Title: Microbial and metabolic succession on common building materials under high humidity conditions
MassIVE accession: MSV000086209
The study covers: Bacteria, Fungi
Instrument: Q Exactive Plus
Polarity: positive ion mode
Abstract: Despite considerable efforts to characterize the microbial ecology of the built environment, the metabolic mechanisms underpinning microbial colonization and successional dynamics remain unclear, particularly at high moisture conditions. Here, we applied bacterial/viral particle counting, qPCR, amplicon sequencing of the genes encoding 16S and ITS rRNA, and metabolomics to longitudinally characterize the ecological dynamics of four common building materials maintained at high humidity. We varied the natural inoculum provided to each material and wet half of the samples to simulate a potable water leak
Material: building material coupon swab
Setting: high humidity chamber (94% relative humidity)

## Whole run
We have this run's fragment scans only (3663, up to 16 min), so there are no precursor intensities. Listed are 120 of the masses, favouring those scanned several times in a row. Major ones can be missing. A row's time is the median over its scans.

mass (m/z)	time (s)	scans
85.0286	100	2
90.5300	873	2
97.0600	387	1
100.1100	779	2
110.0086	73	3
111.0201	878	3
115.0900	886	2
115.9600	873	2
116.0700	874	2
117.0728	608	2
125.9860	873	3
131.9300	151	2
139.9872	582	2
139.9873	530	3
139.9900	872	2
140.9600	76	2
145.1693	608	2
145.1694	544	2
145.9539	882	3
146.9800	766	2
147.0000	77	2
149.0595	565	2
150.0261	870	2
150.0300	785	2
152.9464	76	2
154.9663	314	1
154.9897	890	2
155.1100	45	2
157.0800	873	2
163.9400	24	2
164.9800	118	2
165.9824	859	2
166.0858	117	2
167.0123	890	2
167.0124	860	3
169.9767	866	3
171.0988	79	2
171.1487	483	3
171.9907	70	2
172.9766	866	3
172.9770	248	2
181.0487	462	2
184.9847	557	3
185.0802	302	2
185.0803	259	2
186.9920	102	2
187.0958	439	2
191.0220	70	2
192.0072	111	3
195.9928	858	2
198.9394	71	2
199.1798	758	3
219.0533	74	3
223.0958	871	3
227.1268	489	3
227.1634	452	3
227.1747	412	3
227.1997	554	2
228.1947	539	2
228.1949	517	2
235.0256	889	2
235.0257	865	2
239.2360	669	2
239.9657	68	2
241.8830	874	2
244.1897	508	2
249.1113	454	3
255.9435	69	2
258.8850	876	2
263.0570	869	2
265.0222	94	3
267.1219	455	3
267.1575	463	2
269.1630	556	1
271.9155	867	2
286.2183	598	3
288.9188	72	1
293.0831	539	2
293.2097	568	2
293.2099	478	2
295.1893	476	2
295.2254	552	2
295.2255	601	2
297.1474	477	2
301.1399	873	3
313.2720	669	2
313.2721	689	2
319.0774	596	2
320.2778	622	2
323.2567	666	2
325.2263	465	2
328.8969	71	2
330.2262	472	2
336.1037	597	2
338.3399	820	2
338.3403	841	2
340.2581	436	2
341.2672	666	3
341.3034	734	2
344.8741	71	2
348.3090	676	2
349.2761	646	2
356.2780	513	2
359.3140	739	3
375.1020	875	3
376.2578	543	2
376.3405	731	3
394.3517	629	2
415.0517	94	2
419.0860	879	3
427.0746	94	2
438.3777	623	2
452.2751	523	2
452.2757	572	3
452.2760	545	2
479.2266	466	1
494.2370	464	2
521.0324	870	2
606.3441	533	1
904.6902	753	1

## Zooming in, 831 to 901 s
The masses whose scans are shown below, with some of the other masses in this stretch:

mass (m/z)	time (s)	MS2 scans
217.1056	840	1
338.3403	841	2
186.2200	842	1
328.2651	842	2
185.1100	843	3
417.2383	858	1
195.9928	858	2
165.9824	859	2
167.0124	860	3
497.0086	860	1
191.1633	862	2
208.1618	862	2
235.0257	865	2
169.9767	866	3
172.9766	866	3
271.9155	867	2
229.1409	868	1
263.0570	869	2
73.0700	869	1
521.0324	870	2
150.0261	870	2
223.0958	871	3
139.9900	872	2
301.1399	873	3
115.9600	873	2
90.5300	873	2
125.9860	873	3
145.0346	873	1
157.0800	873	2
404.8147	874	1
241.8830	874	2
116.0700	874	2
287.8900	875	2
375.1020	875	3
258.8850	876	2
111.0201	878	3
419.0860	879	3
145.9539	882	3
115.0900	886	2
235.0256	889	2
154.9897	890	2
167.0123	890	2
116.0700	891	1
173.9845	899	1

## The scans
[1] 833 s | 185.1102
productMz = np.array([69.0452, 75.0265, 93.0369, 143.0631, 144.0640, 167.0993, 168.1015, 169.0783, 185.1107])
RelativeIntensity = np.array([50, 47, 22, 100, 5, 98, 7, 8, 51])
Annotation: Losses from the precursor: H2O to 167.0993, C3H6 to 143.0631. Small ions: 69.0452 C3H5N2+. No formula scored well. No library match.

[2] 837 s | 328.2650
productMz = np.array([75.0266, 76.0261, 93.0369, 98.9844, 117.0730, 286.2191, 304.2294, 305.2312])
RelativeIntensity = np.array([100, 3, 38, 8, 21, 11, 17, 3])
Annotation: Losses from the precursor: C3H6 to 286.2191. Ranked ion formulas (unconfirmed): C19H38NOS+ 0.90. Top candidate: [M+H]+ of C19H37NOS. If C19H38NOS+: peaks explained: 286.2191 C16H32NOS+, 117.0730 C6H13S+, 93.0369 C3H9OS+, 75.0266 C3H7S+. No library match.

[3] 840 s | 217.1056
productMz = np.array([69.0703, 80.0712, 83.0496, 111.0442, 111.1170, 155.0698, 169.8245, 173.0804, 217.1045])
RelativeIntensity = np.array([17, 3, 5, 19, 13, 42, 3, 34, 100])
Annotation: Ranked ion formulas (unconfirmed): C10H17O5+ 0.68. Top candidate: [M+H]+ of C10H16O5. If C10H17O5+: fragments: 173.0804 C8H13O4+, 155.0698 C8H11O3+, 111.1170 C8H15+, 111.0442 C6H7O2+, 83.0496 C5H7O+, 69.0703 C5H9+. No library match.

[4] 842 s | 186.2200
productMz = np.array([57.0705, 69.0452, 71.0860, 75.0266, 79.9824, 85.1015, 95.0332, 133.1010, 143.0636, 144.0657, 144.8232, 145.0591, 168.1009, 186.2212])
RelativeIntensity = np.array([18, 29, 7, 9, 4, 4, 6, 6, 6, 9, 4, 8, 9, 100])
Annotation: Ion formula C12H28N+; adduct and structure open.

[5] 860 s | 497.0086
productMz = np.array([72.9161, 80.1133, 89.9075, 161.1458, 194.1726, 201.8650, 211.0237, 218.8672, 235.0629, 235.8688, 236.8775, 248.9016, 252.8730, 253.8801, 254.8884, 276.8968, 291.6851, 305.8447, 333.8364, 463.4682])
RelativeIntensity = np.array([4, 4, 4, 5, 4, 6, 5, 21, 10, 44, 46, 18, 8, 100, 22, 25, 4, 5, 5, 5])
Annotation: Reads as inorganic or metal-containing ion.

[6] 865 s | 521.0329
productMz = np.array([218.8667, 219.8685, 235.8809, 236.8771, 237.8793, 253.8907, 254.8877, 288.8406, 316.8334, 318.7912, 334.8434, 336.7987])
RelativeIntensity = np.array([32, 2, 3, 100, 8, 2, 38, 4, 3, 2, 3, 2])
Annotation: Reads as inorganic or metal-containing ion.

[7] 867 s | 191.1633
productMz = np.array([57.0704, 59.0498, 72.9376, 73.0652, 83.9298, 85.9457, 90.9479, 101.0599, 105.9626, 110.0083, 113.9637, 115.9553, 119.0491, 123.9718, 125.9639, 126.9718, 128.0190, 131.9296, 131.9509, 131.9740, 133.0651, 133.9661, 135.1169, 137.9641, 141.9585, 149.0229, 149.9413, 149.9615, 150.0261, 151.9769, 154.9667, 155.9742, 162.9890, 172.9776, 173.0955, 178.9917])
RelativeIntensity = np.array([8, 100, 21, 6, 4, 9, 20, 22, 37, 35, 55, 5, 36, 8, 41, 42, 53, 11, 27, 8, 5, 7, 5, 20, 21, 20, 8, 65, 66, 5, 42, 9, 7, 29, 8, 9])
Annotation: Ion formula C10H23O3+; adduct and structure open. A better scan would help confirm this. Some main peaks are unassigned, so the spectrum may be mixed.

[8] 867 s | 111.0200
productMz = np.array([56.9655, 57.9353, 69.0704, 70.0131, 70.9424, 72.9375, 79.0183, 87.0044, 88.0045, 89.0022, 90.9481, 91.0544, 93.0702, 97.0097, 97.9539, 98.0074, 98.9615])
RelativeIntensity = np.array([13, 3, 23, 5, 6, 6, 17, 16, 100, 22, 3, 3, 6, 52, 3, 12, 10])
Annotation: No formula scored well. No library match.

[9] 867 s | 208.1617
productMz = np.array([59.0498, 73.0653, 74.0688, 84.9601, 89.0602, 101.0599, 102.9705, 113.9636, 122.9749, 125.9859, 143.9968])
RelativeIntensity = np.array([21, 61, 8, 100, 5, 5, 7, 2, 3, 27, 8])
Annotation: Ion formula C10H23O4+; adduct and structure open. What was isolated is the M+1 isotope of that ion.

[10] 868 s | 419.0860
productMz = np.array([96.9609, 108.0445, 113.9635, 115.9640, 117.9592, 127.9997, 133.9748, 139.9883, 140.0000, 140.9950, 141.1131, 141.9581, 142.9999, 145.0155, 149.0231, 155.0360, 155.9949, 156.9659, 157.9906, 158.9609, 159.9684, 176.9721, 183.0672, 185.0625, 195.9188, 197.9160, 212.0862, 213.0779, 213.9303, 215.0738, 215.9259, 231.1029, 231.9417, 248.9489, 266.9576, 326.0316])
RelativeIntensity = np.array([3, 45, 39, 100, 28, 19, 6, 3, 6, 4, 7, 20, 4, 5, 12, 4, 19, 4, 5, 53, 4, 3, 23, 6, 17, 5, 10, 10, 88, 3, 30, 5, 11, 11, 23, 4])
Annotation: Reads as inorganic or metal-containing ion.

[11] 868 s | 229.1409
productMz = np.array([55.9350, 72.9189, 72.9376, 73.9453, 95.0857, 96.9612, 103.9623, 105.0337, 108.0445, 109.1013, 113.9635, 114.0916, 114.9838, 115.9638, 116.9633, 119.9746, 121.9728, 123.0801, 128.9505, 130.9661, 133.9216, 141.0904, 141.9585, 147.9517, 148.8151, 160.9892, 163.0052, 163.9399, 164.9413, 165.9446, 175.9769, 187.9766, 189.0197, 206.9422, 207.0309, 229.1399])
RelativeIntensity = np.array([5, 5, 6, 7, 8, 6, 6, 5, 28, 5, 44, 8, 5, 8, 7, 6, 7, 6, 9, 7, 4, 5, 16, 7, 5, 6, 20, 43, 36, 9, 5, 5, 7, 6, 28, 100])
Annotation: Best ion formula, uncertain: C10H22NaO4+. Another ion of the same compound would help confirm this. Some main peaks are unassigned, so the spectrum may be mixed.

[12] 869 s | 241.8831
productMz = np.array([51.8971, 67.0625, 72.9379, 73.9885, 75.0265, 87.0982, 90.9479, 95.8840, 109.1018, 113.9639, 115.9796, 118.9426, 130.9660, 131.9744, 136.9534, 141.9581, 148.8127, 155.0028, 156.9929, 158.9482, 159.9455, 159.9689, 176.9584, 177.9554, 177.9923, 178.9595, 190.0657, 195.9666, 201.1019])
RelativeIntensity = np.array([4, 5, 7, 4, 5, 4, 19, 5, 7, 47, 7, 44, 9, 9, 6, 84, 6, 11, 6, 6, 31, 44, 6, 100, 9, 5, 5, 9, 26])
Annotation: Reads as inorganic or metal-containing ion.

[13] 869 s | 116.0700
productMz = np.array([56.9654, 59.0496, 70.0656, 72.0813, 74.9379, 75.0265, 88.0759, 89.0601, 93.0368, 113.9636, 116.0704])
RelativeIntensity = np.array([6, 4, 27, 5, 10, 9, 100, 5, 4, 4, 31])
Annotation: C5H10NO2+; most likely C5H9NO2 as [M+H]+. No structure assigned.
Peak assignments:
- 59.0496 C3H7O+
- 70.0656 C4H8N+
- 72.0813 C4H10N+
- 88.0759 C4H10NO+
- 89.0601 C4H9O2+
- 116.0704 precursor

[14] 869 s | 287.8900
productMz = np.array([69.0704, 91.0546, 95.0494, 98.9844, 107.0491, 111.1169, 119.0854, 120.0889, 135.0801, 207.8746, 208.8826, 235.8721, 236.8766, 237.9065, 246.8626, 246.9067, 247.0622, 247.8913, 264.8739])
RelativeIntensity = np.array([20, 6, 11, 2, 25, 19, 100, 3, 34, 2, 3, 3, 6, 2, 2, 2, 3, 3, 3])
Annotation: Small ions: 69.0704 C5H9+. No formula scored well. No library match.

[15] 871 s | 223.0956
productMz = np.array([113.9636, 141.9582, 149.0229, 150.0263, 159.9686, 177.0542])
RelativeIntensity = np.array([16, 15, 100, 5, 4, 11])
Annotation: C12H14O4, seen as [M+H]+; assigned to Diethyl phthalate, CCOC(=O)c1ccccc1C(=O)OCC. Class: Benzene and substituted derivatives.
Peak assignments:
- 149.0229 C8H5O3+
- 177.0542 C10H9O3+
Ranked candidates for C12H14O4 [M+H]+:
- Diethyl phthalate, CCOC(=O)c1ccccc1C(=O)OCC, p=95%
- other, p=5%

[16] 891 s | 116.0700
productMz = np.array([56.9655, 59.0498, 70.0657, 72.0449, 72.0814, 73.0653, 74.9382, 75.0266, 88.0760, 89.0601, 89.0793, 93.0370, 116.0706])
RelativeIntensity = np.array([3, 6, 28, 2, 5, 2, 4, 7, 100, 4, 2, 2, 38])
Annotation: C5H10NO2+; most likely C5H9NO2 as [M+H]+. No structure assigned.
Peak assignments:
- 59.0498 C3H7O+
- 70.0657 C4H8N+
- 72.0814 C4H10N+
- 88.0760 C4H10NO+
- 89.0601 C4H9O2+
- 116.0706 precursor

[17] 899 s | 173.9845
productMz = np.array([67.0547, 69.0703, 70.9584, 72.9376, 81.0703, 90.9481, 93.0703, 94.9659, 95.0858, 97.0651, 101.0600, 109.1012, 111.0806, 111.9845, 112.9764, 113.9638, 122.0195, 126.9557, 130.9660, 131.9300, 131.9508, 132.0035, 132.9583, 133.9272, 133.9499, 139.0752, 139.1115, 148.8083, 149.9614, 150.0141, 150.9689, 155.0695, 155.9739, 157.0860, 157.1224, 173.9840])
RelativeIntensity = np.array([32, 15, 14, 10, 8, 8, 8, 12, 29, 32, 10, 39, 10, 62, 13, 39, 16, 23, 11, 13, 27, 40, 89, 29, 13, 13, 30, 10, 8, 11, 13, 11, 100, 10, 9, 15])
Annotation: Losses from the precursor: H2O to 155.9739, C2H4O2 to 113.9638. Ranked ion formulas (unconfirmed): C5H4NO4S+ 0.82. If C5H4NO4S+: fragment formulas: 132.9583 C3HO4S+, 113.9638 C3NO2S+, 111.9845 C4H2NOS+. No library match.

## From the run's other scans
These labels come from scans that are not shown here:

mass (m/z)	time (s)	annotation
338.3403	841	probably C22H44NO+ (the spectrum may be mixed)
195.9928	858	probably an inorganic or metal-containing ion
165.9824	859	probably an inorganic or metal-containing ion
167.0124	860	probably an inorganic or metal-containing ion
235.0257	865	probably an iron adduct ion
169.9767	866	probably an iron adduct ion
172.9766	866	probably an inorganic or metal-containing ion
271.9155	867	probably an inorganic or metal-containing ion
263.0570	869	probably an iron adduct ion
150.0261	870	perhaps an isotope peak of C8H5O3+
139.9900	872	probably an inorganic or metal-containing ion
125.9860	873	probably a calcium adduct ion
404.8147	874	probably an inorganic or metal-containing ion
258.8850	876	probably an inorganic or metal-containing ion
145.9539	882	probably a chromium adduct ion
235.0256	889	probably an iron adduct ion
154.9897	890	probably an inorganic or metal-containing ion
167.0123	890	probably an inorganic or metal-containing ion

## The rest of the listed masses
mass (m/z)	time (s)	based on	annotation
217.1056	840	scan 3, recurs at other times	unknown (perhaps background, or a peak's tail)
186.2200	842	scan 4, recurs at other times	probably C12H28N+ (perhaps background, or a peak's tail)
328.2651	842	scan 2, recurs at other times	unknown (perhaps background, or a peak's tail)
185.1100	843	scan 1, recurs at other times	unknown (perhaps background, or a peak's tail)
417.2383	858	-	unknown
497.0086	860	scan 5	probably an inorganic or metal-containing ion
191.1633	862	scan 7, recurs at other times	probably C10H23O3+ (the spectrum may be mixed) (perhaps background, or a peak's tail)
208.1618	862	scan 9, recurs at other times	perhaps an isotope peak of C10H23O4+ (perhaps background, or a peak's tail)
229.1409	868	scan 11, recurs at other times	tentatively C10H22NaO4+ (the spectrum may be mixed) (perhaps background, or a peak's tail)
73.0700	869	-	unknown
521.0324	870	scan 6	probably an inorganic or metal-containing ion
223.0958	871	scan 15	Diethyl phthalate, C12H14O4 [M+H]+, usually a lab contaminant
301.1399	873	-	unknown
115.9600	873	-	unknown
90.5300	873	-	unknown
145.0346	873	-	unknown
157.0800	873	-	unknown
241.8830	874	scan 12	probably an inorganic or metal-containing ion
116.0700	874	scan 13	probably C5H9NO2 [M+H]+
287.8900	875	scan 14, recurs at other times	unknown (perhaps background, or a peak's tail)
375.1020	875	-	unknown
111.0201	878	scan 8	unknown
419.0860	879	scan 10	probably an inorganic or metal-containing ion
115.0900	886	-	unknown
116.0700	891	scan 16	probably C5H9NO2 [M+H]+
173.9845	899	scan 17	unknown